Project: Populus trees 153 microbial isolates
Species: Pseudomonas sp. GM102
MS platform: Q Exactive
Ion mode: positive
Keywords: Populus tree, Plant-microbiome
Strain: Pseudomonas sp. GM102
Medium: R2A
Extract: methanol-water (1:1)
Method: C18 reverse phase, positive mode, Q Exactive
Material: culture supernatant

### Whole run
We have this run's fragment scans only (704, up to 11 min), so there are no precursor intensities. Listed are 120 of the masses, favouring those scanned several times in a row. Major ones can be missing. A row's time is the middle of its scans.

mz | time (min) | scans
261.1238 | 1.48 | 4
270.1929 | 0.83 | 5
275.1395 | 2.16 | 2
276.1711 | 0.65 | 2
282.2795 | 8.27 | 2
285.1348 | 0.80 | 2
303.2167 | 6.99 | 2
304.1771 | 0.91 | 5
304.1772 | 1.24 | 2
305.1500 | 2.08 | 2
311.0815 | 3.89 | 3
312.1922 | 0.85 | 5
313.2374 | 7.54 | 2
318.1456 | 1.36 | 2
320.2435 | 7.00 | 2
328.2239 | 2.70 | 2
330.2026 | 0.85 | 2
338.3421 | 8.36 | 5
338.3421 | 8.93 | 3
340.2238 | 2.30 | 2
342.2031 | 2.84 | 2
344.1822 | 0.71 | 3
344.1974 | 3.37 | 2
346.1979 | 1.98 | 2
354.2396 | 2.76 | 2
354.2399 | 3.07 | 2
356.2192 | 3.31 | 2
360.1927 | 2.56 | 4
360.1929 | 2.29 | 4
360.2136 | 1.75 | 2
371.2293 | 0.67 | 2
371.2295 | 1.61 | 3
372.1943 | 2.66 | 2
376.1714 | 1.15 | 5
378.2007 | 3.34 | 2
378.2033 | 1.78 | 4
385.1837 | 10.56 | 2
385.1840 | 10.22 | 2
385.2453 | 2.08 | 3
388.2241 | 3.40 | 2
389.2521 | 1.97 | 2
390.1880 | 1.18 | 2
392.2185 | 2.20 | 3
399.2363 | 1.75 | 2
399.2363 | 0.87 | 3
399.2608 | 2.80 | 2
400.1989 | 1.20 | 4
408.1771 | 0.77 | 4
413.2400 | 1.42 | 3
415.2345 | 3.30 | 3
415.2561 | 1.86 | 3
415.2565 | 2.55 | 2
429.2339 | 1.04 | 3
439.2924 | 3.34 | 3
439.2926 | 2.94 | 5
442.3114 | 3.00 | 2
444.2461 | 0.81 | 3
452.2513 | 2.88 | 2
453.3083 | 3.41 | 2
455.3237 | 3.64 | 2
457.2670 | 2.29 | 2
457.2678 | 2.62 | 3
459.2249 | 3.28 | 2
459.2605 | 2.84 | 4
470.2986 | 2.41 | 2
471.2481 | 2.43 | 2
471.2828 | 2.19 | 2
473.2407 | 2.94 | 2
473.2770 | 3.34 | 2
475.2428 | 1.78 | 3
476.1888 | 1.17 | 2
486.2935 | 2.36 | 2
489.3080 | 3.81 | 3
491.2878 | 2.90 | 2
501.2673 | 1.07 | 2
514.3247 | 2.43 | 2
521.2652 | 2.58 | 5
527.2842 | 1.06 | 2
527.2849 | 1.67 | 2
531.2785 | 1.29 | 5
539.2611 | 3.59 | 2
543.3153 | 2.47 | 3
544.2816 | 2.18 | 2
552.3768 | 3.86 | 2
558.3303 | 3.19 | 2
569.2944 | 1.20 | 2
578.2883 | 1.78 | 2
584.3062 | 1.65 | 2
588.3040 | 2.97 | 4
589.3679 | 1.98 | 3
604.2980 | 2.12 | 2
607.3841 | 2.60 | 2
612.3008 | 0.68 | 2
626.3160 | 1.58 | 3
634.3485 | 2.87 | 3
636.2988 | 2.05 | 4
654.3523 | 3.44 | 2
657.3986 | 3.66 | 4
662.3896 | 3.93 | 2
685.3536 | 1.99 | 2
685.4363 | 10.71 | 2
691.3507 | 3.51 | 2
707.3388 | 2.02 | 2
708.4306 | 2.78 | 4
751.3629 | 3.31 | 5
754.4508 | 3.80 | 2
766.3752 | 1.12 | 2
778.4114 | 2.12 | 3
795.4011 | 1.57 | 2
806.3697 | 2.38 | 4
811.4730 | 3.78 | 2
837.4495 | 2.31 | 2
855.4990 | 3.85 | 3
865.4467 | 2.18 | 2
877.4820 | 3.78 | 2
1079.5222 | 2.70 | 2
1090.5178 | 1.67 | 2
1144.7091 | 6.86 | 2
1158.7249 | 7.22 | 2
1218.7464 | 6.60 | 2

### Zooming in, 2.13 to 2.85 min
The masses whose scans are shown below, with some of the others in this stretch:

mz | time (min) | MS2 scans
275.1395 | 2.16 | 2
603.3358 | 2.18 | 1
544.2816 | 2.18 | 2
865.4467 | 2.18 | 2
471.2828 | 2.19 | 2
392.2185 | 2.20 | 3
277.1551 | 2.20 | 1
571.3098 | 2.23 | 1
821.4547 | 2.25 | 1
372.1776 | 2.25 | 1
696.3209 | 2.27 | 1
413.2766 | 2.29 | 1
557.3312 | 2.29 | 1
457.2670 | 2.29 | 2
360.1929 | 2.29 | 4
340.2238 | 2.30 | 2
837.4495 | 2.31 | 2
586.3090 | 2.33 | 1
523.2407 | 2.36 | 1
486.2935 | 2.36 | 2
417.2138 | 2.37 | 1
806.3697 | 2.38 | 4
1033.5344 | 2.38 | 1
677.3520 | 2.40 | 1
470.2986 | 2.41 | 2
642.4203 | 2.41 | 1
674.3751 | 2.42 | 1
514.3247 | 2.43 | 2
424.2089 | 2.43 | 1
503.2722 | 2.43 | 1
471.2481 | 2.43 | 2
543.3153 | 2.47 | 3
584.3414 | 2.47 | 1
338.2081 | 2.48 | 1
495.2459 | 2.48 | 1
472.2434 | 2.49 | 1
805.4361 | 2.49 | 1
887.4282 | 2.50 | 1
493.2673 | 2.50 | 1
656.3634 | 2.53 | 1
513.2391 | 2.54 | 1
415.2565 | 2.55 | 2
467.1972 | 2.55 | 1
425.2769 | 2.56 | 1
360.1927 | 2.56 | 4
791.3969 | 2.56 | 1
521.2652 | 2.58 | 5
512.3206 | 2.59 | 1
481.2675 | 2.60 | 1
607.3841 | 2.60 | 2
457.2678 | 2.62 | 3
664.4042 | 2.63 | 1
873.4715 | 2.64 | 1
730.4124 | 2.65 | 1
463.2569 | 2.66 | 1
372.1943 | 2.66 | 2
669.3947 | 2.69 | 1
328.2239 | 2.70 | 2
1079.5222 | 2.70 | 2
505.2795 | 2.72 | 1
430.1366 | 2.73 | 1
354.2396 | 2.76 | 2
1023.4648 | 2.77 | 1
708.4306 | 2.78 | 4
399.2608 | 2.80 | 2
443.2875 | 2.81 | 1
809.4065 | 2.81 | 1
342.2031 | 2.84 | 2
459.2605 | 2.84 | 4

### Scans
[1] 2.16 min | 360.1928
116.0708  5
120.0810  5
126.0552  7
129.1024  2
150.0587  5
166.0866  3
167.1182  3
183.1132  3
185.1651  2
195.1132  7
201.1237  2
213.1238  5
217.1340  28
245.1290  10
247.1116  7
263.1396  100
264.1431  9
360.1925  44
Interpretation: [M+H]+ of C19H25N3O4; a weak lead is Pro-Pro-Phe, O=C(O)C(Cc1ccccc1)NC(=O)C1CCCN1C(=O)C1CCCN1 or something close to it. Confidence 0.55. Class: Polypeptides.
Fragment ions:
  360.1925 = C19H26N3O4+ precursor
  263.1396 = C14H19N2O3+ loss of C5H7NO
  247.1116 = C18H15O+
  245.1290 = C14H17N2O2+
  217.1340 = C13H17N2O+
  213.1238 = C10H17N2O3+
  195.1132 = C10H15N2O2+
  126.0552 = C6H8NO2+
  116.0708 = C5H10NO2+

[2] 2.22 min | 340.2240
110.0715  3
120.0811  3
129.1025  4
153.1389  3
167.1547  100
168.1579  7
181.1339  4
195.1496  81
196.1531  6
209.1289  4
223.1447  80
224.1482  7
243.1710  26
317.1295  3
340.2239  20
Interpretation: Best ion formula, uncertain: C17H30N3O4+. Confidence 0.78.
Fragment ions:
  340.2239 = C17H30N3O4+ precursor
  243.1710 = C12H23N2O3+ loss of C5H7NO
  223.1447 = C12H19N2O2+
  209.1289 = C11H17N2O2+
  195.1496 = C11H19N2O+
  181.1339 = C10H17N2O+
  167.1547 = C10H19N2+

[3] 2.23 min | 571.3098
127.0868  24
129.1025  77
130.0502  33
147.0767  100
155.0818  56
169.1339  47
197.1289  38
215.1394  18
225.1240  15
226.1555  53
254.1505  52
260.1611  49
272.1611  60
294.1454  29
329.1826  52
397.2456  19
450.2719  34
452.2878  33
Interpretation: C25H43N6O9+; most likely C25H42N6O9 as [M+H]+. No structure assigned. Confidence 0.90.
Fragment ions:
  452.2878 = C22H38N5O5+
  397.2456 = C19H33N4O5+
  329.1826 = C14H25N4O5+
  294.1454 = C14H20N3O4+
  272.1611 = C12H22N3O4+
  260.1611 = C11H22N3O4+
  254.1505 = C12H20N3O3+
  226.1555 = C11H20N3O2+
  225.1240 = C11H17N2O3+
  215.1394 = C10H19N2O3+
  197.1289 = C10H17N2O2+
  169.1339 = C9H17N2O+
  155.0818 = C7H11N2O2+
  147.0767 = C5H11N2O3+
  130.0502 = C5H8NO3+
  127.0868 = C6H11N2O+

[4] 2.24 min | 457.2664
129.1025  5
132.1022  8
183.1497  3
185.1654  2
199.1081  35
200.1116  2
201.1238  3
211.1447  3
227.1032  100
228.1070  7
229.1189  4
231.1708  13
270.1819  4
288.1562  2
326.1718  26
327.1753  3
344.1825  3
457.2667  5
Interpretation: C21H37N4O7+; most likely C21H36N4O7 as [M+H]+. No structure assigned. Confidence 1.00.
Fragment ions:
  457.2667 = C21H37N4O7+ precursor
  326.1718 = C15H24N3O5+
  231.1708 = C11H23N2O3+
  227.1032 = C10H15N2O4+
  199.1081 = C9H15N2O3+
  132.1022 = C6H14NO2+

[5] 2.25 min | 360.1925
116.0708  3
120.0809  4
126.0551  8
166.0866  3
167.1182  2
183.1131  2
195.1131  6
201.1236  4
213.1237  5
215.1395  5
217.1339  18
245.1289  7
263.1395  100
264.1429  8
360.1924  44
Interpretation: [M+H]+ of C19H25N3O4; a weak lead is Pro-Pro-Phe, O=C(O)C(Cc1ccccc1)NC(=O)C1CCCN1C(=O)C1CCCN1 or something close to it. Confidence 0.55.
Fragment ions:
  360.1924 = C19H26N3O4+ precursor
  263.1395 = C14H19N2O3+ loss of C5H7NO
  245.1289 = C14H17N2O2+
  217.1339 = C13H17N2O+
  215.1395 = C10H19N2O3+
  213.1237 = C10H17N2O3+
  195.1131 = C10H15N2O2+
  126.0551 = C6H8NO2+

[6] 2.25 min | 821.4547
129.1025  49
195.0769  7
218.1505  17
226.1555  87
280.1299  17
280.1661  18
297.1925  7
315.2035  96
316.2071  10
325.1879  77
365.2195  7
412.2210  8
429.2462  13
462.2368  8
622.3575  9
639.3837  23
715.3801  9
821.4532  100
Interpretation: C37H61N10O11+; most likely C37H60N10O11 as [M+H]+. No structure assigned. Confidence 0.83.
Fragment ions:
  821.4532 = C37H61N10O11+ precursor
  715.3801 = C34H51N8O9+
  297.1925 = C14H25N4O3+
  280.1661 = C14H22N3O3+
  226.1555 = C11H20N3O2+
  218.1505 = C9H20N3O3+
  195.0769 = C9H11N2O3+

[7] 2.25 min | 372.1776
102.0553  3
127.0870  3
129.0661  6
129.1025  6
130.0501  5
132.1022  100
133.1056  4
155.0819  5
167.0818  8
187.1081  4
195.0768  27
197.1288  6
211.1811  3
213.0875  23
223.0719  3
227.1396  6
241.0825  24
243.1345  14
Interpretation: C16H26N3O7+; most likely C16H25N3O7 as [M+H]+. No structure assigned. Confidence 0.73.
Fragment ions:
  243.1345 = C11H19N2O4+
  241.0825 = C10H13N2O5+
  227.1396 = C11H19N2O3+
  213.0875 = C9H13N2O4+
  197.1288 = C10H17N2O2+
  195.0768 = C9H11N2O3+
  187.1081 = C8H15N2O3+
  167.0818 = C8H11N2O2+
  155.0819 = C7H11N2O2+
  132.1022 = C6H14NO2+
  130.0501 = C5H8NO3+
  129.0661 = C5H9N2O2+
Structure candidates, most likely first:
  Glu-Glu-Ile, CCC(C)C(NC(=O)C(CCC(=O)O)NC(=O)C(N)CCC(=O)O)C(=O)O as [M+H-H2O]+, p=5%
  Glu-Glu-Leu, CC(C)CC(NC(=O)C(CCC(=O)O)NC(=O)C(N)CCC(=O)O)C(=O)O as [M+H-H2O]+, p=4%
  CCC(C)C(NC(=O)C(CCC(=O)O)NC(=O)C1CCC(=O)N1)C(=O)O as [M+H]+ (in silico), p=4%
  none of these, p=87%

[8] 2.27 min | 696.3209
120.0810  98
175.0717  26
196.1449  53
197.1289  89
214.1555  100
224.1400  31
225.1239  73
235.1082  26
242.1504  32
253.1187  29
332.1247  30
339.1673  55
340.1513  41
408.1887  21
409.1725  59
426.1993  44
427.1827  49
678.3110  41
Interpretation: C30H46N7O12+; most likely C30H45N7O12 as [M+H]+. No structure assigned. Confidence 0.96.
Fragment ions:
  678.3110 = C30H44N7O11+ loss of H2O
  426.1993 = C18H28N5O7+
  409.1725 = C18H25N4O7+
  408.1887 = C18H26N5O6+
  339.1673 = C15H23N4O5+
  253.1187 = C12H17N2O4+
  242.1504 = C11H20N3O3+
  235.1082 = C12H15N2O3+
  225.1239 = C11H17N2O3+
  224.1400 = C11H18N3O2+
  214.1555 = C10H20N3O2+
  197.1289 = C10H17N2O2+
  196.1449 = C10H18N3O+
  175.0717 = C6H11N2O4+

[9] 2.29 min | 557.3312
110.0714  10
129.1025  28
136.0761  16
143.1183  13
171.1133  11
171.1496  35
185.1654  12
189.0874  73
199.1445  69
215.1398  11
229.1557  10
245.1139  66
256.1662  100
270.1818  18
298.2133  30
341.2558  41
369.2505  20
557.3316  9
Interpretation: C25H45N6O8+; most likely C25H44N6O8 as [M+H]+. No structure assigned. Confidence 0.80.
Fragment ions:
  557.3316 = C25H45N6O8+ precursor
  369.2505 = C18H33N4O4+
  341.2558 = C17H33N4O3+
  298.2133 = C15H28N3O3+
  270.1818 = C13H24N3O3+
  256.1662 = C12H22N3O3+
  229.1557 = C11H21N2O3+
  215.1398 = C10H19N2O3+
  199.1445 = C10H19N2O2+
  189.0874 = C7H13N2O4+
  185.1654 = C10H21N2O+
  171.1496 = C9H19N2O+
  171.1133 = C8H15N2O2+
  143.1183 = C7H15N2O+
  136.0761 = C8H10NO+
  110.0714 = C5H8N3+

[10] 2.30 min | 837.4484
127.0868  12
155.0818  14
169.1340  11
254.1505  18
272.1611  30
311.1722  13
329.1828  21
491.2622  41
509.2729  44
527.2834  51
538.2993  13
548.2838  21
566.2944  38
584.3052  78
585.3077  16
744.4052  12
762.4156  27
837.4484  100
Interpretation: Precursor loses C2H5NO2 to 762.4156. Low-mass fragments fit 169.1340 C9H17N2O+, 155.0818 C7H11N2O2+, 127.0868 C6H11N2O+. No confident formula. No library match.

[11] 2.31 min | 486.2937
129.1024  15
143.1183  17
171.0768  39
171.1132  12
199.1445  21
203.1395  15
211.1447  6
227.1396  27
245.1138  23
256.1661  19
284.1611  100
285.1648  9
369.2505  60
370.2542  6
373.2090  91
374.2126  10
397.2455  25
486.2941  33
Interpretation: C22H40N5O7+; most likely C22H39N5O7 as [M+H]+. No structure assigned. Confidence 0.88.
Fragment ions:
  486.2941 = C22H40N5O7+ precursor
  397.2455 = C19H33N4O5+ loss of C3H7NO2
  373.2090 = C16H29N4O6+
  369.2505 = C18H33N4O4+
  284.1611 = C13H22N3O4+
  256.1661 = C12H22N3O3+
  245.1138 = C10H17N2O5+
  227.1396 = C11H19N2O3+
  211.1447 = C11H19N2O2+
  203.1395 = C9H19N2O3+
  199.1445 = C10H19N2O2+
  171.1132 = C8H15N2O2+
  171.0768 = C7H11N2O3+
  143.1183 = C7H15N2O+

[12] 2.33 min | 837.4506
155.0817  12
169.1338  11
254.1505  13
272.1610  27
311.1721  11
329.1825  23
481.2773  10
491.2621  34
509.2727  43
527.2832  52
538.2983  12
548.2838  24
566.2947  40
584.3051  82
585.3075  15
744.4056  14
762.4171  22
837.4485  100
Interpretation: Best ion formula, uncertain: C42H61N8O10+. This ion alone may not settle the call. Confidence 0.54.
Fragment ions:
  837.4485 = C42H61N8O10+ precursor
  762.4171 = C40H56N7O8+ loss of C2H5NO2
  584.3051 = C25H42N7O9+
  538.2983 = C24H40N7O7+
  527.2832 = C23H39N6O8+
  509.2727 = C23H37N6O7+
  254.1505 = C12H20N3O3+
  169.1338 = C9H17N2O+
  155.0817 = C7H11N2O2+

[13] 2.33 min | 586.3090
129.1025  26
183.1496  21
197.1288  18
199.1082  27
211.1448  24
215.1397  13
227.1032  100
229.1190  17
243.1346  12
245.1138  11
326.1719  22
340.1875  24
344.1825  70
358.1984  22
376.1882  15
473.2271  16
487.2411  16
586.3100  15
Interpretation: C26H44N5O10+; most likely C26H43N5O10 as [M+H]+. No structure assigned. Confidence 0.87.
Fragment ions:
  586.3100 = C26H44N5O10+ precursor
  487.2411 = C21H35N4O9+ loss of C5H9NO
  358.1984 = C16H28N3O6+
  344.1825 = C15H26N3O6+
  340.1875 = C16H26N3O5+
  326.1719 = C15H24N3O5+
  245.1138 = C10H17N2O5+
  243.1346 = C11H19N2O4+
  229.1190 = C10H17N2O4+
  227.1032 = C10H15N2O4+
  215.1397 = C10H19N2O3+
  211.1448 = C11H19N2O2+
  199.1082 = C9H15N2O3+
  197.1288 = C10H17N2O2+
  183.1496 = C10H19N2O+

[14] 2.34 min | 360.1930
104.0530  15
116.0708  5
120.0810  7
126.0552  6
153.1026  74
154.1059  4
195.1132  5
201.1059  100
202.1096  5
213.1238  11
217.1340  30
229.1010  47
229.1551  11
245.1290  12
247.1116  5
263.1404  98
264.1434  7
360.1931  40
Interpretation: Composition C19H26N3O4+; not identified further. Possibly formed in the source.

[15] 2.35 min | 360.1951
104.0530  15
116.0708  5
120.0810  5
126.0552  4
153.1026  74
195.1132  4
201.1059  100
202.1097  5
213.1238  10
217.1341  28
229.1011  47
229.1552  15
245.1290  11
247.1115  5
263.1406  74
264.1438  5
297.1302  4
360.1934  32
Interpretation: C16H30N3O4S+; most likely C16H29N3O4S as [M+H]+. No structure assigned. Confidence 0.86.
Fragment ions:
  360.1934 = C16H30N3O4S+ precursor
  247.1115 = C10H19N2O3S+
  245.1290 = C14H17N2O2+
  229.1552 = C11H21N2O3+
  229.1011 = C10H17N2O2S+
  217.1341 = C13H17N2O+
  213.1238 = C10H17N2O3+
  201.1059 = C9H17N2OS+
  153.1026 = C8H13N2O+
  126.0552 = C6H8NO2+
  116.0708 = C5H10NO2+
  104.0530 = C4H10NS+

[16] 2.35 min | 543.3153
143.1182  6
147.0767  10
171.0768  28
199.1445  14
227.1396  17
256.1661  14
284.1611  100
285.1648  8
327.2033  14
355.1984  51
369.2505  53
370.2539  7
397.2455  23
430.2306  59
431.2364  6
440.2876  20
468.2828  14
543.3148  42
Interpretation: C24H43N6O8+; most likely C24H42N6O8 as [M+H]+. No structure assigned. Confidence 0.87.
Fragment ions:
  543.3148 = C24H43N6O8+ precursor
  468.2828 = C22H38N5O6+ loss of C2H5NO2
  440.2876 = C21H38N5O5+
  430.2306 = C18H32N5O7+
  397.2455 = C19H33N4O5+
  369.2505 = C18H33N4O4+
  355.1984 = C16H27N4O5+
  327.2033 = C15H27N4O4+
  284.1611 = C13H22N3O4+
  256.1661 = C12H22N3O3+
  227.1396 = C11H19N2O3+
  199.1445 = C10H19N2O2+
  171.0768 = C7H11N2O3+
  147.0767 = C5H11N2O3+
  143.1182 = C7H15N2O+

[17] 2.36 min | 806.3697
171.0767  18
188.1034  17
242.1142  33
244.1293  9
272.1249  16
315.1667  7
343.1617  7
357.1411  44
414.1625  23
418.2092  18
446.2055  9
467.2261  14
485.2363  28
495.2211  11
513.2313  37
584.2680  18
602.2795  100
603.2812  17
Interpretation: Low-mass fragments fit 171.0767 C7H11N2O3+. No confident formula. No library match.

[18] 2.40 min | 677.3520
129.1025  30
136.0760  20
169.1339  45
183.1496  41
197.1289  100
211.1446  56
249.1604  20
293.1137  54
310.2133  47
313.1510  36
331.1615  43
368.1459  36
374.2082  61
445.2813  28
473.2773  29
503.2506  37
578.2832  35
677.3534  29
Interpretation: Low-mass fragments fit 169.1339 C9H17N2O+, 136.0760 C8H10NO+. Commonly read as 136.0760 (tyrosine immonium), though other structures fit. No confident formula. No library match.

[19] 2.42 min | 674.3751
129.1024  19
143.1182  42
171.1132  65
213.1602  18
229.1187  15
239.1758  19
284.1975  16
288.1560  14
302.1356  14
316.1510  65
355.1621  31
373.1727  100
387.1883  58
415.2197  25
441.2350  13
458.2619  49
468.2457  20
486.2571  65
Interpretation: Low-mass fragments fit 171.1132 C8H15N2O2+, 143.1182 C7H15N2O+. No confident formula. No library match.

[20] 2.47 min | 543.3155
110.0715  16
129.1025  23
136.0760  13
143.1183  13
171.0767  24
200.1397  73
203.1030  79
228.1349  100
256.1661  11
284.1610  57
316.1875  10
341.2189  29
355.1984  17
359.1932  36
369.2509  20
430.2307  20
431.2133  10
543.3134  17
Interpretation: C24H43N6O8+; most likely C24H42N6O8 as [M+H]+. No structure assigned. A better scan would help confirm this. Confidence 0.78.
Fragment ions:
  543.3134 = C24H43N6O8+ precursor
  431.2133 = C18H31N4O8+
  430.2307 = C18H32N5O7+
  369.2509 = C18H33N4O4+
  359.1932 = C15H27N4O6+
  355.1984 = C16H27N4O5+
  341.2189 = C16H29N4O4+
  316.1875 = C14H26N3O5+
  284.1610 = C13H22N3O4+
  256.1661 = C12H22N3O3+
  228.1349 = C10H18N3O3+
  203.1030 = C8H15N2O4+
  200.1397 = C9H18N3O2+
  171.0767 = C7H11N2O3+
  143.1183 = C7H15N2O+
  136.0760 = C8H10NO+
  110.0715 = C5H8N3+

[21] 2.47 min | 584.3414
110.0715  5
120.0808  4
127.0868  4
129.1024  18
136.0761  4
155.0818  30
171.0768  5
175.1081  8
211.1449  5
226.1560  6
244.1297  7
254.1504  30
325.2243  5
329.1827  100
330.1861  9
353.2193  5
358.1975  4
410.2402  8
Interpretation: C26H46N7O8+; most likely C26H45N7O8 as [M+H]+. No structure assigned. Confidence 0.86. Class: Polypeptides.
Fragment ions:
  410.2402 = C19H32N5O5+
  358.1975 = C16H28N3O6+
  353.2193 = C17H29N4O4+
  329.1827 = C14H25N4O5+
  325.2243 = C16H29N4O3+
  254.1504 = C12H20N3O3+
  244.1297 = C10H18N3O4+
  226.1560 = C11H20N3O2+
  211.1449 = C11H19N2O2+
  175.1081 = C7H15N2O3+
  171.0768 = C7H11N2O3+
  155.0818 = C7H11N2O2+
  136.0761 = C8H10NO+
  127.0868 = C6H11N2O+
  110.0715 = C5H8N3+
Structure candidates for C26H45N7O8 [M+H]+, most likely first:
  CC(C)C(NC(=O)CNC(=O)C1CCCN1C(=O)C(NC(=O)C(NC(=O)CN)C(C)C)C(C)C)C(=O)NCC(=O)O (in silico), p=15%
  none of these, p=85%

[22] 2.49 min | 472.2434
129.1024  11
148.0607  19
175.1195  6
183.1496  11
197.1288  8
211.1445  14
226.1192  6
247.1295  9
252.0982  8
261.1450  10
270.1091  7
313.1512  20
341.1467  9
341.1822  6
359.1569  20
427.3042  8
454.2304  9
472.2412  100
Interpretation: Low-mass fragments fit 148.0607 C5H10NO4+. No confident formula. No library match.

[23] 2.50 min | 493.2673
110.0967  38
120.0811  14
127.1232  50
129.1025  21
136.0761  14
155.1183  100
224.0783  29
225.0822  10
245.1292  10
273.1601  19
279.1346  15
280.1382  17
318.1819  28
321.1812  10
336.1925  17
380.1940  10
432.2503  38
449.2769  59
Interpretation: Precursor loses CO2 to 449.2769. Low-mass fragments fit 155.1183 C8H15N2O+, 136.0761 C8H10NO+, 127.1232 C7H15N2+, 110.0967 C7H12N+. No confident formula. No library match.

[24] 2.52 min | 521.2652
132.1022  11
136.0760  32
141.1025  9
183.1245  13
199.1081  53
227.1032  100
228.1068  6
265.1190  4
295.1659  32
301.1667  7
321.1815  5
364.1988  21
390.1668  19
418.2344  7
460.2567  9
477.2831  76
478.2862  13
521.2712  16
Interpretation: Low-mass fragments fit 141.1025 C7H13N2O+, 136.0760 C8H10NO+, 132.1022 C6H14NO2+. Commonly read as 136.0760 (tyrosine immonium), though other structures fit. No confident formula. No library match.

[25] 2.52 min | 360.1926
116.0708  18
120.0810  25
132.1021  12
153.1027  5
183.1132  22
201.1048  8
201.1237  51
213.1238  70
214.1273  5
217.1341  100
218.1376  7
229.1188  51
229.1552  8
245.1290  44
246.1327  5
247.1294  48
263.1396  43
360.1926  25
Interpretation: Probably not a sample metabolite as such: calcium adduct ion, CaC15H32N2O5+. Confidence 0.52.

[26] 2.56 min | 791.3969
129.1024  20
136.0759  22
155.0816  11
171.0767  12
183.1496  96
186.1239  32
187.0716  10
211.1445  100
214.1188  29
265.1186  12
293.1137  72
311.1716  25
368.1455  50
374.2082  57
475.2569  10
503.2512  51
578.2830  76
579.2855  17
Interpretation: Low-mass fragments fit 171.0767 C7H11N2O3+, 155.0816 C7H11N2O2+, 136.0759 C8H10NO+. Commonly read as 136.0759 (tyrosine immonium), though other structures fit. No confident formula. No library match.

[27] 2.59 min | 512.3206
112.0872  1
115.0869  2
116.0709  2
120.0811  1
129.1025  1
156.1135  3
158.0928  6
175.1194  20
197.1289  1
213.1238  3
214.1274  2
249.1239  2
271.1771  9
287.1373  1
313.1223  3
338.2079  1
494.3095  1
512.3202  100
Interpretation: C23H42N7O6+; most likely C23H41N7O6 as [M+H]+. No structure assigned. Confidence 0.78.
Fragment ions:
  512.3202 = C23H42N7O6+ precursor
  494.3095 = C23H40N7O5+ loss of H2O
  338.2079 = C17H28N3O4+
  271.1771 = C12H23N4O3+
  249.1239 = C13H17N2O3+
  213.1238 = C10H17N2O3+
  197.1289 = C10H17N2O2+
  175.1194 = C6H15N4O2+
  158.0928 = C6H12N3O2+
  156.1135 = C7H14N3O+
  116.0709 = C5H10NO2+
  115.0869 = C5H11N2O+
  112.0872 = C5H10N3+

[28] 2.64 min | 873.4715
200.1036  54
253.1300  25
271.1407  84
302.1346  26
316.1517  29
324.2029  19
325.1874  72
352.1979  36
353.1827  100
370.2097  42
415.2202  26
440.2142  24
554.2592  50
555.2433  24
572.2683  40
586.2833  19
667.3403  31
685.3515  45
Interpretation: No confident formula. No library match.

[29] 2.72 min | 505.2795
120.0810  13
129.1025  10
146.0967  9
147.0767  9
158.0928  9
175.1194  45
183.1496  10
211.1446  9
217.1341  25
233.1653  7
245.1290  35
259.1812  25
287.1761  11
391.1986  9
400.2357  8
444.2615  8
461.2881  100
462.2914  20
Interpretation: Best ion formula, uncertain: C24H37N6O6+. Confidence 0.76.
Fragment ions:
  461.2881 = C23H37N6O4+ loss of CO2
  444.2615 = C23H34N5O4+ loss of CH3NO2
  400.2357 = C21H30N5O3+
  391.1986 = C19H27N4O5+
  287.1761 = C17H23N2O2+
  259.1812 = C16H23N2O+
  245.1290 = C14H17N2O2+
  233.1653 = C14H21N2O+
  217.1341 = C13H17N2O+
  211.1446 = C11H19N2O2+
  183.1496 = C10H19N2O+
  175.1194 = C6H15N4O2+
  158.0928 = C6H12N3O2+
  147.0767 = C5H11N2O3+
  146.0967 = C10H12N+

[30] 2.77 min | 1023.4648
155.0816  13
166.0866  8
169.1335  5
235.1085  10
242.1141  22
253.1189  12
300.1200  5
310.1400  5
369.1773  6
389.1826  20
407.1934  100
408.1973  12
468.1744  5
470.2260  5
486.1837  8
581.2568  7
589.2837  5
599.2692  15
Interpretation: Low-mass fragments fit 169.1335 C9H17N2O+, 166.0866 C9H12NO2+, 155.0816 C7H11N2O2+. No confident formula. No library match.

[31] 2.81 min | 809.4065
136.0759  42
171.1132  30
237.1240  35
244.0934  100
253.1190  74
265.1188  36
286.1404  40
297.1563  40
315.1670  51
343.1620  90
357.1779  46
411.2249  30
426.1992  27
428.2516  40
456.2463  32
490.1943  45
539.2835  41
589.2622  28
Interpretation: Low-mass fragments fit 171.1132 C8H15N2O2+, 136.0759 C8H10NO+. Commonly read as 136.0759 (tyrosine immonium), though other structures fit. No confident formula. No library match.

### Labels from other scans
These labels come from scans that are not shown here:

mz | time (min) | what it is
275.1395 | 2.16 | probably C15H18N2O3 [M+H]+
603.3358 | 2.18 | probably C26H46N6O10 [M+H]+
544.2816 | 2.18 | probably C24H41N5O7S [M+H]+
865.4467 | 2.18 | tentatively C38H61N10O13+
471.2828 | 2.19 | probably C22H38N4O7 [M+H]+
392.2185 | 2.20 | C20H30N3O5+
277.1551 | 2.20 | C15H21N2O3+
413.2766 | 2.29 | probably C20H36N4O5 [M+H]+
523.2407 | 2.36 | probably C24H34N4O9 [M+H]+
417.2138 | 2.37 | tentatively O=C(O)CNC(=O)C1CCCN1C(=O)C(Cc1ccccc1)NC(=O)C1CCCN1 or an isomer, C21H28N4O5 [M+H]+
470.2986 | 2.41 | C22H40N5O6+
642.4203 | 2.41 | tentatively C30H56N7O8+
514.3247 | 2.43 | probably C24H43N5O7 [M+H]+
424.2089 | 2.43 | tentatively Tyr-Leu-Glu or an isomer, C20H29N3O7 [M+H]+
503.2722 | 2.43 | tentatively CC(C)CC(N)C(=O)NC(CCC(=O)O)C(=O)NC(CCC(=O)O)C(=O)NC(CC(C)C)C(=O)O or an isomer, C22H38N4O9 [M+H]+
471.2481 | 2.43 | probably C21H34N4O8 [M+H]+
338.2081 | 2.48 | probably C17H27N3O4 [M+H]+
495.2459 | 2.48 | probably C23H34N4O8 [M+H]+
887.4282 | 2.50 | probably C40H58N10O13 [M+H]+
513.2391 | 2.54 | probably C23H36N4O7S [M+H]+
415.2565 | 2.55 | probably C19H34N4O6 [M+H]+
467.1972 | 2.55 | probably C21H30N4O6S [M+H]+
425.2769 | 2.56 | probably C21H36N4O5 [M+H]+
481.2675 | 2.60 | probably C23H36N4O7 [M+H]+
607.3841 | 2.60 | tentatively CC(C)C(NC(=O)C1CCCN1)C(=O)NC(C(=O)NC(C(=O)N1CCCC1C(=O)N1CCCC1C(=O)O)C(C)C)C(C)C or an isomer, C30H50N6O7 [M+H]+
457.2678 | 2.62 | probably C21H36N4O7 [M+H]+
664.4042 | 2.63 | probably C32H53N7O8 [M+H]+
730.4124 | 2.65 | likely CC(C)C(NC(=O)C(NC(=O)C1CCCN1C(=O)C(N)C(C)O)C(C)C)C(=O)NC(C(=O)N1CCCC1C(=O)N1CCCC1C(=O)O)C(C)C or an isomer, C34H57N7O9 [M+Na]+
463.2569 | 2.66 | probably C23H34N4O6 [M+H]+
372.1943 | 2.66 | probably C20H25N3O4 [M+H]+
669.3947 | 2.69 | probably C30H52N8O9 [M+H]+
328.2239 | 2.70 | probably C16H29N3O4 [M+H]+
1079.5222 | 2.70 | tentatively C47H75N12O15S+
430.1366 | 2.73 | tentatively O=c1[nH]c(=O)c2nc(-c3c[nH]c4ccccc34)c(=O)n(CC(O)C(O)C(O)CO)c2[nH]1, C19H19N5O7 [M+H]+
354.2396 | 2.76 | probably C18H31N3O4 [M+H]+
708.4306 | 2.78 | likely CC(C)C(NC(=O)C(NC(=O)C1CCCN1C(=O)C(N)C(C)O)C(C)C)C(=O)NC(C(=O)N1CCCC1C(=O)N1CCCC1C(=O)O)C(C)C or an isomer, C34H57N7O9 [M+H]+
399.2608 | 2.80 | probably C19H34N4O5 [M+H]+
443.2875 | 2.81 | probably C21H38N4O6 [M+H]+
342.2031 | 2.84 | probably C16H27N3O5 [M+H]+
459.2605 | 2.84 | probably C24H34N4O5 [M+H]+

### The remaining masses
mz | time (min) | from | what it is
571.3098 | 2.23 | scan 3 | probably C25H42N6O9 [M+H]+
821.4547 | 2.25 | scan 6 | probably C37H60N10O11 [M+H]+
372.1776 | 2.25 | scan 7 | probably C16H25N3O7 [M+H]+
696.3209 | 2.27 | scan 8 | probably C30H45N7O12 [M+H]+
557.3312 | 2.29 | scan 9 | probably C25H44N6O8 [M+H]+
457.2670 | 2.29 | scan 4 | probably C21H36N4O7 [M+H]+
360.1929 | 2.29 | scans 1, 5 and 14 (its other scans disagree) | tentatively Pro-Pro-Phe or an isomer, C19H25N3O4 [M+H]+
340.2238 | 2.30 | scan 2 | tentatively C17H30N3O4+
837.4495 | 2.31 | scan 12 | tentatively C42H61N8O10+
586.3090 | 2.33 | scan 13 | probably C26H43N5O10 [M+H]+
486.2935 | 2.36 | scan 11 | probably C22H39N5O7 [M+H]+
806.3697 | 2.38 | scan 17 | unlabelled
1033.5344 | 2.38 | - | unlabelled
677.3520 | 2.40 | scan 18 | unlabelled
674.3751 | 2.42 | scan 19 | unlabelled
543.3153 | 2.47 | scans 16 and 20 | probably C24H42N6O8 [M+H]+
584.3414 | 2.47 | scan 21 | probably C26H45N7O8 [M+H]+
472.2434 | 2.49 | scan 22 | unlabelled
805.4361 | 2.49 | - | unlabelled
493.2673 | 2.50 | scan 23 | unlabelled
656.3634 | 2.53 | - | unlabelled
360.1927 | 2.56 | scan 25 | probably a calcium adduct ion
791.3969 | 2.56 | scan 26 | unlabelled
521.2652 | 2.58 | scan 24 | unlabelled
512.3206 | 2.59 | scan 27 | probably C23H41N7O6 [M+H]+
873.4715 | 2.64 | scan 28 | unlabelled
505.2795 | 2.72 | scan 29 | tentatively C24H37N6O6+
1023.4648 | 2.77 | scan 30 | unlabelled
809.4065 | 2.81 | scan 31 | unlabelled